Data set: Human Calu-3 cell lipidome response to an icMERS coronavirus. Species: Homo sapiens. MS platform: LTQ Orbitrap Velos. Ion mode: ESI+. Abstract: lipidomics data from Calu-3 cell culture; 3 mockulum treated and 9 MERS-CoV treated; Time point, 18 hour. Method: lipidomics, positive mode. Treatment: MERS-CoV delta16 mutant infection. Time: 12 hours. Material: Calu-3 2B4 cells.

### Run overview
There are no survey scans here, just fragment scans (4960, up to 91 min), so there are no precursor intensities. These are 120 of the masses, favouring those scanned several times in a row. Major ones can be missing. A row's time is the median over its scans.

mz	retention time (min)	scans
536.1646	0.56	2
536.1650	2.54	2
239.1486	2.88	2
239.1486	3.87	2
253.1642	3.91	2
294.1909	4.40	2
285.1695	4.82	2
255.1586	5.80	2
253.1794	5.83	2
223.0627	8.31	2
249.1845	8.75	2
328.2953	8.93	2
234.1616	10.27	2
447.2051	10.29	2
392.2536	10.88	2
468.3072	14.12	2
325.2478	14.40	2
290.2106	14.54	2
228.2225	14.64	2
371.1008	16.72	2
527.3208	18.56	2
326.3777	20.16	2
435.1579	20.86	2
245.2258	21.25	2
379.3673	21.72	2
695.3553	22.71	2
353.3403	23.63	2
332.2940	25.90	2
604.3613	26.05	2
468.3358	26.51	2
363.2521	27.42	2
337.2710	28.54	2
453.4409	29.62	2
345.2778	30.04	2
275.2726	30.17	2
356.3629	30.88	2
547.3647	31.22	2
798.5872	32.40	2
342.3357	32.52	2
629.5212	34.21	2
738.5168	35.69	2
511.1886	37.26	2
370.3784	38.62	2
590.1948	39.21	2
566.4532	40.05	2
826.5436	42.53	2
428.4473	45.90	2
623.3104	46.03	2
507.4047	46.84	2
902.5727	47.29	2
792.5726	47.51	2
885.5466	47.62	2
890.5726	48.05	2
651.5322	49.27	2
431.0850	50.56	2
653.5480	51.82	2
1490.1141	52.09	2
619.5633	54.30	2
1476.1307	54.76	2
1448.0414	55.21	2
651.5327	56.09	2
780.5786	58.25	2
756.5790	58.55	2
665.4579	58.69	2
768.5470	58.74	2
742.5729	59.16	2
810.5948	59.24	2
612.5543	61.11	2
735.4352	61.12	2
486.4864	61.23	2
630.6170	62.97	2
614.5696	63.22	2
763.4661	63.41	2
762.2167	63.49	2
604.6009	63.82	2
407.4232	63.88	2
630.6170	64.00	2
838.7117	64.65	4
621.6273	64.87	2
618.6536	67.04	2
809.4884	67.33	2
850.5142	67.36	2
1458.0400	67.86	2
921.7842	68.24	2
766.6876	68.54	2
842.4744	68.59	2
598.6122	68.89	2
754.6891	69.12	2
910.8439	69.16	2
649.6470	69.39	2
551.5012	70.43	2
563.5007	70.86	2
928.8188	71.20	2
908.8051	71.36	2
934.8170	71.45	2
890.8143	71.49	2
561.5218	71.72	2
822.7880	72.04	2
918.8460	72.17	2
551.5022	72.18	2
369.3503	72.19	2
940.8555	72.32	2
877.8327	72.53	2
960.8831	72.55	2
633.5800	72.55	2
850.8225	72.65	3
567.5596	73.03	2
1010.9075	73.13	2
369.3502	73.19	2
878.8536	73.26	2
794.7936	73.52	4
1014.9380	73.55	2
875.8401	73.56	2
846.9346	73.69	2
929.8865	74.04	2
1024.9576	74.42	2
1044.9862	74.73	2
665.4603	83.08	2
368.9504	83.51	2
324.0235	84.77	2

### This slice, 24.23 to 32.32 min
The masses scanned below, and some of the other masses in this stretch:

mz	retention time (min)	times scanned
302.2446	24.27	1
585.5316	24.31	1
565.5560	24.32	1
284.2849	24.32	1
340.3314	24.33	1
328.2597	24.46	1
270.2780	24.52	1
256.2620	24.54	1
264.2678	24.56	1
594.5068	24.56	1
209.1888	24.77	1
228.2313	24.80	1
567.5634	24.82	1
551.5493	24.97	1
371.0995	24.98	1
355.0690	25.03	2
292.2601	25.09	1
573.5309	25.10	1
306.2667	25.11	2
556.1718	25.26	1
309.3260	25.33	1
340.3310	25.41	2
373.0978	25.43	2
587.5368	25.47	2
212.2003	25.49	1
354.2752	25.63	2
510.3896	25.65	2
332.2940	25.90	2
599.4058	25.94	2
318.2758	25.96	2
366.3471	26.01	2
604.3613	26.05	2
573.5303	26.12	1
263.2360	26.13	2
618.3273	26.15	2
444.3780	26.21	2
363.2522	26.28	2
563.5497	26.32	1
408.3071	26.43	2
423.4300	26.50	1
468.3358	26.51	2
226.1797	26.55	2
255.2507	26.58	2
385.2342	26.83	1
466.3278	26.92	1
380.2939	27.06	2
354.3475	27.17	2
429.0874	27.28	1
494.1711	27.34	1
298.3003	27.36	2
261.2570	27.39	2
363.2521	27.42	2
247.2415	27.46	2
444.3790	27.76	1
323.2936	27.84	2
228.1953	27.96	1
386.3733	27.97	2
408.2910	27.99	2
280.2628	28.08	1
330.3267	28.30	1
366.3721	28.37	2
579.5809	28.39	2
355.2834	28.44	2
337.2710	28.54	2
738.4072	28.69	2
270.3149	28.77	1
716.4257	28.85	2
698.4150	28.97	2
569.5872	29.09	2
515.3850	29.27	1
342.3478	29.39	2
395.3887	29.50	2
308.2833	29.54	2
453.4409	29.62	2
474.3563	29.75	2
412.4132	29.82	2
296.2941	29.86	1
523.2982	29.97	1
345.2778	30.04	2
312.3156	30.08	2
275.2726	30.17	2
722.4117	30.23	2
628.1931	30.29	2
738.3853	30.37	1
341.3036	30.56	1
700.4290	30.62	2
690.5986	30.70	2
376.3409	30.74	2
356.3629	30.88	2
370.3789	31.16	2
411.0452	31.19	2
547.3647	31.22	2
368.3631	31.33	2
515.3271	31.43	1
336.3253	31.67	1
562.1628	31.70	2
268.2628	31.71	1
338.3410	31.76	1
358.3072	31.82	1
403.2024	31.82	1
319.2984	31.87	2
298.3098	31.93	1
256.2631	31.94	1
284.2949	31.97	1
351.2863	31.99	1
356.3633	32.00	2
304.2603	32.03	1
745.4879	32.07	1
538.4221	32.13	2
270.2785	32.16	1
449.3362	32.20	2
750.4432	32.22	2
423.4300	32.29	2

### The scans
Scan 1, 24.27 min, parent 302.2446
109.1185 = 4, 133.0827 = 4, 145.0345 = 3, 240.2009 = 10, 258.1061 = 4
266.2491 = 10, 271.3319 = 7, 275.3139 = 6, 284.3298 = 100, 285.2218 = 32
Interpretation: The ion is C18H33NNaO+. Another ion of the same compound would help confirm this. Some main peaks are unassigned, so the spectrum may be mixed.

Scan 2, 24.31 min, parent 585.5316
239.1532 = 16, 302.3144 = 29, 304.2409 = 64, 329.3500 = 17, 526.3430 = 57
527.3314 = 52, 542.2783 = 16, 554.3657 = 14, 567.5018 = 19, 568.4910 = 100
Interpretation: The ion is C36H70N2NaO2+. Another ion of the same compound would help confirm this.

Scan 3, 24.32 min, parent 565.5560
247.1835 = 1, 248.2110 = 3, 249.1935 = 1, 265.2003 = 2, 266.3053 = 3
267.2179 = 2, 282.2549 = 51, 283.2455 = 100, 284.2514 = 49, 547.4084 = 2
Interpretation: Ion formula probably C36H71N2O2+. The selected precursor is its M+2 isotope peak.

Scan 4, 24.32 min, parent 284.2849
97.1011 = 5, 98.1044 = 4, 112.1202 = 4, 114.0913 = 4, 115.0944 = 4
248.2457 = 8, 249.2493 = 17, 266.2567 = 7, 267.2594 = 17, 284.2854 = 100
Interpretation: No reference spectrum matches. Formula: undetermined. Losses from the precursor: NH3 to 267.2594, H2O + NH3 to 249.2493.

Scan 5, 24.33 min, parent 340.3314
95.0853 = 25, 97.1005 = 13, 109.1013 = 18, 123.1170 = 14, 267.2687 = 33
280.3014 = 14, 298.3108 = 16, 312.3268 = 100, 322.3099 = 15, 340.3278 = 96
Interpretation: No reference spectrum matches. Ranked ion formulas (unconfirmed): C20H42N3O+, score 0.61. Top candidate: [M+H]+ of C20H41N3O. Assuming C20H42N3O+: assigned product ions: 298.3108 C19H40NO+, 280.3014 C19H38N+, 267.2687 C18H35O+, 123.1170 C9H15+, 109.1013 C8H13+, 97.1005 C7H13+, 95.0853 C7H11+.

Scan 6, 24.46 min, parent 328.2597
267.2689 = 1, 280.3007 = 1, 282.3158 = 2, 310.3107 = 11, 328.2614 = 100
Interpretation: Ion formula probably C20H35NNaO+. Another ion of the same compound would help confirm this.

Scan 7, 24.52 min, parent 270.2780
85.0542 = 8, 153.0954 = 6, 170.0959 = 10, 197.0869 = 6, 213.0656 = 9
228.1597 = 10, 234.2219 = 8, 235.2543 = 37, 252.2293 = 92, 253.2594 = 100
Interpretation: Ion formula probably C17H36NO+. This scan alone may not settle the call. Some main peaks are unassigned, so the spectrum may be mixed.

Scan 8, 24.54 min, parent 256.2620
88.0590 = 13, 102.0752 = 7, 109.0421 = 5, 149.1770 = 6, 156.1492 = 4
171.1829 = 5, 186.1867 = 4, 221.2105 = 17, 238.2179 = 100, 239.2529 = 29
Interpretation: Ion formula probably C16H34NO+. This scan alone may not settle the call. Some main peaks are unassigned, so the spectrum may be mixed.

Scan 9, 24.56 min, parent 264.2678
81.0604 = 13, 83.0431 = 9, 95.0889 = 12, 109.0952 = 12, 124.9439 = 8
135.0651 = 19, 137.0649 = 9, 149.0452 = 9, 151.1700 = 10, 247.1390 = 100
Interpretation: Ion formula probably C18H34N+. This scan alone may not settle the call. Some main peaks are unassigned, so the spectrum may be mixed.

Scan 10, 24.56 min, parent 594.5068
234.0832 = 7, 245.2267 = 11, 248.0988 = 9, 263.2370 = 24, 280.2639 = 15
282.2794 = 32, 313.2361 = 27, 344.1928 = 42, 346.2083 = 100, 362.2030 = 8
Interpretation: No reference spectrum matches. Formula: undetermined.

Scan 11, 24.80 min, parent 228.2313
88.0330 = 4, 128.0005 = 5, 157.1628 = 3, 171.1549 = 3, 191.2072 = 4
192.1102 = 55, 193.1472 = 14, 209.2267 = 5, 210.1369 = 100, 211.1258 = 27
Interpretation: Ion formula probably C14H30NO+. This scan alone may not settle the call. Some main peaks are unassigned, so the spectrum may be mixed.

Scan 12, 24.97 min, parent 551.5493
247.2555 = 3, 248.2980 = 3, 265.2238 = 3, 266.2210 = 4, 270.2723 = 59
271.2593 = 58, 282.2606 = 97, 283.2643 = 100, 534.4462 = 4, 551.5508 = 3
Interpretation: The ion is C35H71N2O2+. This scan alone may not settle the call. Some main peaks are unassigned, so the spectrum may be mixed.

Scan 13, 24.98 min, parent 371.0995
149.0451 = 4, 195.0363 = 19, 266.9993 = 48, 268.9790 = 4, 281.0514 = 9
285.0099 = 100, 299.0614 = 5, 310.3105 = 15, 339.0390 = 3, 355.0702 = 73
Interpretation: Reads as siloxane background ion. Estimated probability 0.95.

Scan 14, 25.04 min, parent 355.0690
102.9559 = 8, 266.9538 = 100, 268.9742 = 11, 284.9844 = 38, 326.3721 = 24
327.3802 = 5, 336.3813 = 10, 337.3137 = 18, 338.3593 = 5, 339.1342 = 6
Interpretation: Reads as siloxane background ion. This scan alone may not settle the call. Estimated probability 0.93.

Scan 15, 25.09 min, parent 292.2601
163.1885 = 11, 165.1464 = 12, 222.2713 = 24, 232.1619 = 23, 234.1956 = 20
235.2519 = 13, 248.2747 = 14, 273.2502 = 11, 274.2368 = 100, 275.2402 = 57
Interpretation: Ion formula probably C17H35NNaO+. Another ion of the same compound would help confirm this. Some main peaks are unassigned, so the spectrum may be mixed.

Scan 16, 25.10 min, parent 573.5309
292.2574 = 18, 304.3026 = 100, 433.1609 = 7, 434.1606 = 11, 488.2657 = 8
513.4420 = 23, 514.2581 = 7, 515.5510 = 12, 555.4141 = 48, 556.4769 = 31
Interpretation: Ion formula probably C35H70N2NaO2+. Another ion of the same compound would help confirm this.

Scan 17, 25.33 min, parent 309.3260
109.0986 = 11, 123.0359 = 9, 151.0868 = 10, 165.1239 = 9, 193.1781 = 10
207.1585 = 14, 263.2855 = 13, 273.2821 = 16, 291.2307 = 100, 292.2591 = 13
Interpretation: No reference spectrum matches. Formula: undetermined. Losses from the precursor: C2H6O to 263.2855.

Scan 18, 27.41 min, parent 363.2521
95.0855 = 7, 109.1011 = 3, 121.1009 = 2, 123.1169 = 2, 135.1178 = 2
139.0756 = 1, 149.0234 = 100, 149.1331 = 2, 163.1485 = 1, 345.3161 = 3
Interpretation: The ion is C22H35O4+. Estimated probability 0.99.
Peak assignments: 149.0234 C8H5O3+ | 95.0855 C7H11+

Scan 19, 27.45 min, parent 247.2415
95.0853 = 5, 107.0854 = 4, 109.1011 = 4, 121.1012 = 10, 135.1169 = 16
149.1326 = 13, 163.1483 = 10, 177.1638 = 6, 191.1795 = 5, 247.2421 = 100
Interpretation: The ion is C18H31+. Estimated probability 1.00.
Peak assignments: 247.2421 precursor | 191.1795 C14H23+ | 177.1638 C13H21+ | 163.1483 C12H19+ | 149.1326 C11H17+ | 135.1169 C10H15+ | 121.1012 C9H13+ | 109.1011 C8H13+ | 107.0854 C8H11+ | 95.0853 C7H11+

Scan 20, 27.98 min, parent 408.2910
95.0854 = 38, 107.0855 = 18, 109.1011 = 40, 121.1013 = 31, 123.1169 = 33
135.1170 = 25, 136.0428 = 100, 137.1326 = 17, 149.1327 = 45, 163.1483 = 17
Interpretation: C24H42NO2S+; most likely C24H41NO2S as [M+H]+. No structure assigned. Estimated probability 0.95.
Peak assignments: 163.1483 C12H19+ | 149.1327 C11H17+ | 137.1326 C10H17+ | 136.0428 C4H10NO2S+ | 135.1170 C10H15+ | 123.1169 C9H15+ | 121.1013 C9H13+ | 109.1011 C8H13+ | 107.0855 C8H11+ | 95.0854 C7H11+
Chance of each structure for C24H41NO2S [M+H]+: 33% COC(=O)C(N)CSCC=C(C)CCC=C(C)CCC=C(C)CCC=C(C)C | 5% COC(=O)C(CS)NCC=C(C)CCC=C(C)CCC=C(C)CCC=C(C)C | 3% COC(=O)C(N)CSC(C=C(C)CCC=C(C)C)CC=C(C)CCC=C(C)C | 59% none of these

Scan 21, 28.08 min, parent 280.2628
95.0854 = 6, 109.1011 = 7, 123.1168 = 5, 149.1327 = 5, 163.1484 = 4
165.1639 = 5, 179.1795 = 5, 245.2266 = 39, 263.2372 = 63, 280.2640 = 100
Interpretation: The ion is C18H34NO+. Estimated probability 1.00. Likely class: Fatty Acyls.
Peak assignments: 280.2640 precursor | 263.2372 C18H31O+ | 245.2266 C18H29+ | 179.1795 C13H23+ | 165.1639 C12H21+ | 163.1484 C12H19+ | 149.1327 C11H17+ | 123.1168 C9H15+ | 109.1011 C8H13+ | 95.0854 C7H11+

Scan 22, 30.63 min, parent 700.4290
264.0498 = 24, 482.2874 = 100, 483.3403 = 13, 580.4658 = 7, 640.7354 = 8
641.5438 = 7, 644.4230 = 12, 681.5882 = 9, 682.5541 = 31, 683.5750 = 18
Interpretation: Ion formula probably C42H58N3O6+. Another ion of the same compound would help confirm this.

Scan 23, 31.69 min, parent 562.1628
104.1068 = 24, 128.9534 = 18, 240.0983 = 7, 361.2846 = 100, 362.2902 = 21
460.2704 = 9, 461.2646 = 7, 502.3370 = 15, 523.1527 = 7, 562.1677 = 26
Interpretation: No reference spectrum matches. Formula: undetermined. Small ions: 104.1068 C5H14NO+.

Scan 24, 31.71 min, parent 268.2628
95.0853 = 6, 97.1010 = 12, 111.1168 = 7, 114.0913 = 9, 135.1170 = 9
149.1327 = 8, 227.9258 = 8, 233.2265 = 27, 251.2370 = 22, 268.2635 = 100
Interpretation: Likely the lipid FA 17:1 amide (C17H33NO, [M+H]+). Estimated probability 0.81.
Peak assignments: 268.2635 precursor | 251.2370 C17H31O+ | 233.2265 C17H29+ | 135.1170 C10H15+ | 114.0913 C6H12NO+ | 111.1168 C8H15+ | 97.1010 C7H13+ | 95.0853 C7H11+

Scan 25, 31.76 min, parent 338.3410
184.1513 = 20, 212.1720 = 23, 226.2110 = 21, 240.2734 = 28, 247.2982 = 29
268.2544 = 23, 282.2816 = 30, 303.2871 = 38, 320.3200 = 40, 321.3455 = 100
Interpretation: Ion formula probably C22H44NO+. This scan alone may not settle the call. Some main peaks are unassigned, so the spectrum may be mixed.

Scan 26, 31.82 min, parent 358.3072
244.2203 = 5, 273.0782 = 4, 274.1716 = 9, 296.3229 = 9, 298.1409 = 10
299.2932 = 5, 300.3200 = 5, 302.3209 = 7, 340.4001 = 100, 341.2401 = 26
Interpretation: The ion is C22H41NNaO+. Another ion of the same compound would help confirm this. Some main peaks are unassigned, so the spectrum may be mixed.

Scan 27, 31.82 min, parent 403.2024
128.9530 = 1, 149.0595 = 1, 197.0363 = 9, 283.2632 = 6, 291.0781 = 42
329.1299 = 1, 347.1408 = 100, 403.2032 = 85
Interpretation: Ion formula probably C23H32O4P+. Estimated probability 0.60.
Peak assignments: 403.2032 precursor | 347.1408 C19H24O4P+ | 291.0781 C15H16O4P+ | 197.0363 C9H10O3P+
Chance of each structure for C23H31O4P [M+H]+: 27% Cc1cc2c(c(C(C)(C)C)c1)OP(=O)(O)Oc1c(cc(C)cc1C(C)(C)C)C2 | 73% none of these

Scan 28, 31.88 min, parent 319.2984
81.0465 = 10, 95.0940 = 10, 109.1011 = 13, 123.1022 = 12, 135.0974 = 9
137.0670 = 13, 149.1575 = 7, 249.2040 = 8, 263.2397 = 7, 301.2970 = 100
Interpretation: The ion is C22H39O+. This scan alone may not settle the call. Some main peaks are unassigned, so the spectrum may be mixed.

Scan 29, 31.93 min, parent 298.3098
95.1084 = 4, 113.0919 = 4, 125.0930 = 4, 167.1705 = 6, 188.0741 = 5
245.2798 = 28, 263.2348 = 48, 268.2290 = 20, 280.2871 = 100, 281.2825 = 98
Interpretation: Ion formula probably C19H40NO+.

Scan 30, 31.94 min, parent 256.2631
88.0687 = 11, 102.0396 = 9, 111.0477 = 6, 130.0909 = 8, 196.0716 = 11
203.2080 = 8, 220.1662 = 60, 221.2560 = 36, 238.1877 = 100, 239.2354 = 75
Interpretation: Ion formula probably C16H34NO+. This scan alone may not settle the call. Some main peaks are unassigned, so the spectrum may be mixed.

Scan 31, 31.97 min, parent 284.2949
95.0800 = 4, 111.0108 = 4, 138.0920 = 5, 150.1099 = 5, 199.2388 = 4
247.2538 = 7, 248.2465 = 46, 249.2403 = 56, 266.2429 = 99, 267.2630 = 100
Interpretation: Ion formula probably C18H38NO+. This scan alone may not settle the call. Some main peaks are unassigned, so the spectrum may be mixed.

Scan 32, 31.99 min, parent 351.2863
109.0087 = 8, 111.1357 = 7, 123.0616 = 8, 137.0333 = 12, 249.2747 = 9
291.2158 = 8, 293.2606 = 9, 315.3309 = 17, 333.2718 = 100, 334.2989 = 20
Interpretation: Ion formula probably C20H40NaO3+. Another ion of the same compound would help confirm this.

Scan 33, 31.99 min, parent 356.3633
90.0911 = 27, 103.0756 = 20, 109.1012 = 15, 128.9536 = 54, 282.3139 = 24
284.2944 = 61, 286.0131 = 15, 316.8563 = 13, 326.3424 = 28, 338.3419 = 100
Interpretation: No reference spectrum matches. Formula: undetermined. Small ions: 109.1012 C8H13+, 103.0756 C5H11O2+, 90.0911 C4H12NO+.

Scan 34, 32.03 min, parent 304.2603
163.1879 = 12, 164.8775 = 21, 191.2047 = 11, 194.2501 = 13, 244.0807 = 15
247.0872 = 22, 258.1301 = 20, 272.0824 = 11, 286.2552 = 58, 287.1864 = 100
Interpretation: The ion is C18H35NNaO+. Another ion of the same compound would help confirm this. Some main peaks are unassigned, so the spectrum may be mixed.

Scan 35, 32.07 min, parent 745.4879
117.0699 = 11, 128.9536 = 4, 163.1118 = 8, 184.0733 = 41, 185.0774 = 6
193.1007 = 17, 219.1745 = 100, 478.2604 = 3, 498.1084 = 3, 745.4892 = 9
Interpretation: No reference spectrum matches. Formula: undetermined. Small ions: 163.1118 C11H15O+, 117.0699 C9H9+.

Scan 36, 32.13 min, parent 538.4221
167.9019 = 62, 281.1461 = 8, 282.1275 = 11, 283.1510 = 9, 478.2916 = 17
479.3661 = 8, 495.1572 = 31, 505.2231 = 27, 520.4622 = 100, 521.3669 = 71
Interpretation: The ion is C28H61NO6P+. This scan alone may not settle the call. Some main peaks are unassigned, so the spectrum may be mixed.

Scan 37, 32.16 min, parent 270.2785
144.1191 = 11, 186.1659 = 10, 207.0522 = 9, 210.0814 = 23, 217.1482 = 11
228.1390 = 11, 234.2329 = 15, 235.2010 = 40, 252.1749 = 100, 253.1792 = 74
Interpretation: Ion formula probably C17H36NO+. Some main peaks are unassigned, so the spectrum may be mixed.

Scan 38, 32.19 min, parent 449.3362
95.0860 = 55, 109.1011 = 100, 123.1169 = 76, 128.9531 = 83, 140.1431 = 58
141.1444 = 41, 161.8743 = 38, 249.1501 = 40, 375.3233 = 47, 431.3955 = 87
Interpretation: Ion formula probably C26H45N2O4+.

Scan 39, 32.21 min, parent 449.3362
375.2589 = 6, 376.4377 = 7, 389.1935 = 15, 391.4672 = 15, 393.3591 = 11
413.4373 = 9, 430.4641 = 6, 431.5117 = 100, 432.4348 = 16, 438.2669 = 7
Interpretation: Ion formula probably C26H45N2O4+. This scan alone may not settle the call. Some main peaks are unassigned, so the spectrum may be mixed.

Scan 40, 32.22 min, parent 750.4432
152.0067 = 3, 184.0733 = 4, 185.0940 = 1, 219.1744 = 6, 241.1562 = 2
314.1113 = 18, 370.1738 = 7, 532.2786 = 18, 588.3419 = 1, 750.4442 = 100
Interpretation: C44H61N3NaO6+; most likely C44H61N3O6 as [M+Na]+. No structure assigned. Estimated probability 0.86.
Peak assignments: 750.4442 precursor | 532.2786 C29H39N3NaO5+ | 370.1738 C18H25N3NaO4+ | 314.1113 C14H17N3NaO4+ | 241.1562 C15H22NaO+ | 219.1744 C15H23O+ | 185.0940 C11H14NaO+ | 152.0067 C3H3N3NaO3+
Chance of each structure for C44H61N3O6 [M+Na]+: 24% CC(C)(C)c1cc(Cn2c(=O)n(Cc3cc(C(C)(C)C)c(O)c(C(C)(C)C)c3)c(=O)n(Cc3cc(C(C)(C)C)c(O)c(C(C)(C)C)c3)c2=O)ccc1O | 3% CCCCc1cc(O)ccc1Cn1c(=O)n(Cc2cc(CCCC)c(O)c(CCCC)c2)c(=O)n(Cc2cc(CCCC)c(O)c(CCCC)c2)c1=O | 73% none of these

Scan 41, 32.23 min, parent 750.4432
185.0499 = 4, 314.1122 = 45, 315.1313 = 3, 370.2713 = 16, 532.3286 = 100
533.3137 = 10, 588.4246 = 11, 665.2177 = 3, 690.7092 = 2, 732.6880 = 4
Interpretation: C44H61N3NaO6+; most likely C44H61N3O6 as [M+Na]+. No structure assigned. This scan alone may not settle the call. Estimated probability 0.80.
Peak assignments: 533.3137 C34H42N2NaO2+ | 532.3286 C34H43N3NaO+ | 314.1122 C14H17N3NaO4+
Chance of each structure for C44H61N3O6 [M+Na]+: 17% CC(C)(C)c1cc(Cn2c(=O)n(Cc3cc(C(C)(C)C)c(O)c(C(C)(C)C)c3)c(=O)n(Cc3cc(C(C)(C)C)c(O)c(C(C)(C)C)c3)c2=O)ccc1O | 83% none of these

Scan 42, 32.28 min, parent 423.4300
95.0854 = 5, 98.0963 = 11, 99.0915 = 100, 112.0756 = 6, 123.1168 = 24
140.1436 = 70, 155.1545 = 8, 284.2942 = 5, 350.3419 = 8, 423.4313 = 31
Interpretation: Tentatively N-(2,2,6,6-tetramethylpiperidin-4-yl)octadecanamide, CCCCCCCCCCCCCCCCCC(=O)NC1CC(C)(C)NC(C)(C)C1 or a related isomer (C27H54N2O, [M+H]+). Estimated probability 0.65.
Peak assignments: 423.4313 precursor | 350.3419 C23H44NO+ | 284.2942 C18H38NO+ | 155.1545 C9H19N2+ | 140.1436 C9H18N+ | 123.1168 C9H15+ | 112.0756 C6H10NO+ | 99.0915 C5H11N2+ | 98.0963 C6H12N+ | 95.0854 C7H11+

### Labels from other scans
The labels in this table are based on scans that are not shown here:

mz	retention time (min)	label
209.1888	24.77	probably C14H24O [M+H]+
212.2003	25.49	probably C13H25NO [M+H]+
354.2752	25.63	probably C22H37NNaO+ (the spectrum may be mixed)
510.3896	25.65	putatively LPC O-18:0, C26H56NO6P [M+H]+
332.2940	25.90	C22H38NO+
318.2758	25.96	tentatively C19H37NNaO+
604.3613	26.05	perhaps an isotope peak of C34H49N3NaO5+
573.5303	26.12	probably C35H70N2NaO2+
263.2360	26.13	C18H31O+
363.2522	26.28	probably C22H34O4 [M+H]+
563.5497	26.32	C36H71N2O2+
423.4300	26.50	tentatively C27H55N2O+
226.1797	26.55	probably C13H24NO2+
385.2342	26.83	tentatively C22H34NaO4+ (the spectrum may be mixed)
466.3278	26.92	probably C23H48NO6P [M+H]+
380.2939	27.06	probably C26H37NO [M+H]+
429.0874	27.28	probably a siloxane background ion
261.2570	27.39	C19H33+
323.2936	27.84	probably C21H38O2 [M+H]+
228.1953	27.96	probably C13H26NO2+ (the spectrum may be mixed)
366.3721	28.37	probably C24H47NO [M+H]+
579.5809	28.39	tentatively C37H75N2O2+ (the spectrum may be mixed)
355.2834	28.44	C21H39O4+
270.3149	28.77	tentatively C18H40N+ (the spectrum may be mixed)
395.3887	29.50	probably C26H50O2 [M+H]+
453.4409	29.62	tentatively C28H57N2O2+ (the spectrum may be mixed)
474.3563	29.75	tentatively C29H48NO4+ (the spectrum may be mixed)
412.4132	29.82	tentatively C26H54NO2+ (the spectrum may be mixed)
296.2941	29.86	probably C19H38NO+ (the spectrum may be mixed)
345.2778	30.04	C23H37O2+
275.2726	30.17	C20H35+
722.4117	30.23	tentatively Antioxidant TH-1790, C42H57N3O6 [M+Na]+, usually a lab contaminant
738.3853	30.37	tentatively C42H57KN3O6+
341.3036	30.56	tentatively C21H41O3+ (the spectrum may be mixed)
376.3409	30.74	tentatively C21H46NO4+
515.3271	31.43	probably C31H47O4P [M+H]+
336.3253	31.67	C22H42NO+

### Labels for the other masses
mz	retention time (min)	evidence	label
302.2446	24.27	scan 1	probably C18H33NNaO+ (the spectrum may be mixed)
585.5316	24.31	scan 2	probably C36H70N2NaO2+
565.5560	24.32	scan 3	perhaps an isotope peak of C36H71N2O2+
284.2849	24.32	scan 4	unlabelled
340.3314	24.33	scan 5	unlabelled
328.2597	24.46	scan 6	tentatively C20H35NNaO+
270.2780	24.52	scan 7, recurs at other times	tentatively C17H36NO+ (the spectrum may be mixed) (perhaps background, or a peak's tail)
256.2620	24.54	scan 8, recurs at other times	tentatively C16H34NO+ (the spectrum may be mixed) (perhaps background, or a peak's tail)
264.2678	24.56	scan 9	tentatively C18H34N+ (the spectrum may be mixed)
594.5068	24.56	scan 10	unlabelled
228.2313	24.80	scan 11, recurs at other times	tentatively C14H30NO+ (the spectrum may be mixed) (perhaps background, or a peak's tail)
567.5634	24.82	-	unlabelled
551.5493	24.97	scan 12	probably C35H71N2O2+ (the spectrum may be mixed)
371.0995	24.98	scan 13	probably a siloxane background ion
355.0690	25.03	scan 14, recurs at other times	probably a siloxane background ion (perhaps background, or a peak's tail)
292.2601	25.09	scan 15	tentatively C17H35NNaO+ (the spectrum may be mixed)
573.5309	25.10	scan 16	tentatively C35H70N2NaO2+
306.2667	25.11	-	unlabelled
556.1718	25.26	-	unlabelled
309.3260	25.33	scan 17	unlabelled
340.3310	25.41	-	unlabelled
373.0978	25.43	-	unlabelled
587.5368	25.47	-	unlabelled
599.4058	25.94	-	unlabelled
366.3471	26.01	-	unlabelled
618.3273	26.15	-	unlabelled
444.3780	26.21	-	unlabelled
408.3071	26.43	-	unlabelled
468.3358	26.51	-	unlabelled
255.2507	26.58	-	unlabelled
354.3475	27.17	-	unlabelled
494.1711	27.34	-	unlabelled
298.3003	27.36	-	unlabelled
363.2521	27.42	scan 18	C22H35O4+
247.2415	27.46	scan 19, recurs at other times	C18H31+ (perhaps background, or a peak's tail)
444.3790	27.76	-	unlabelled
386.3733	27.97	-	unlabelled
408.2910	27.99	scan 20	probably C24H41NO2S [M+H]+
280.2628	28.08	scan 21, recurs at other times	C18H34NO+ (perhaps background, or a peak's tail)
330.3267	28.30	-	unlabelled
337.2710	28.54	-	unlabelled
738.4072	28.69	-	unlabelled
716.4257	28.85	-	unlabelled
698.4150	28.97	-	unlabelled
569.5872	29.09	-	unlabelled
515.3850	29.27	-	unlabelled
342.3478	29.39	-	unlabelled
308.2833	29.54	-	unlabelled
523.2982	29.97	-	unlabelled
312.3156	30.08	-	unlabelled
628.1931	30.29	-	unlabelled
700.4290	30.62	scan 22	tentatively C42H58N3O6+
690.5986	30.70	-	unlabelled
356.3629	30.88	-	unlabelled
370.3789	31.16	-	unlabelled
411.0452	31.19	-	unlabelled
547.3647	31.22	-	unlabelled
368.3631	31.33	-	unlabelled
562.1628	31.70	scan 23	unlabelled
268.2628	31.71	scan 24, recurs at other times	likely FA 17:1 amide, C17H33NO [M+H]+, usually a lab contaminant (perhaps background, or a peak's tail)
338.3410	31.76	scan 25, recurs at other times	tentatively C22H44NO+ (the spectrum may be mixed) (perhaps background, or a peak's tail)
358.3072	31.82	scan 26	probably C22H41NNaO+ (the spectrum may be mixed)
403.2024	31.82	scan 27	tentatively C23H32O4P+
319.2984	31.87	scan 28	probably C22H39O+ (the spectrum may be mixed)
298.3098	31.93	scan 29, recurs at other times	tentatively C19H40NO+ (perhaps background, or a peak's tail)
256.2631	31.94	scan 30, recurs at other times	tentatively C16H34NO+ (the spectrum may be mixed) (perhaps background, or a peak's tail)
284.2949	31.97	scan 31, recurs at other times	tentatively C18H38NO+ (the spectrum may be mixed) (perhaps background, or a peak's tail)
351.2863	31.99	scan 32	tentatively C20H40NaO3+
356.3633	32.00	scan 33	unlabelled
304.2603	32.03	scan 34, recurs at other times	probably C18H35NNaO+ (the spectrum may be mixed) (perhaps background, or a peak's tail)
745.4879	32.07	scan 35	unlabelled
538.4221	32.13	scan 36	probably C28H61NO6P+ (the spectrum may be mixed)
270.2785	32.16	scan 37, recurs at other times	tentatively C17H36NO+ (the spectrum may be mixed) (perhaps background, or a peak's tail)
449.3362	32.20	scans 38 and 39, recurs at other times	tentatively C26H45N2O4+ (perhaps background, or a peak's tail)
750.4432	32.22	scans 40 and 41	probably C44H61N3O6 [M+Na]+
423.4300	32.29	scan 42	tentatively N-(2,2,6,6-tetramethylpiperidin-4-yl)octadecanamide or an isomer, C27H54N2O [M+H]+, usually a lab contaminant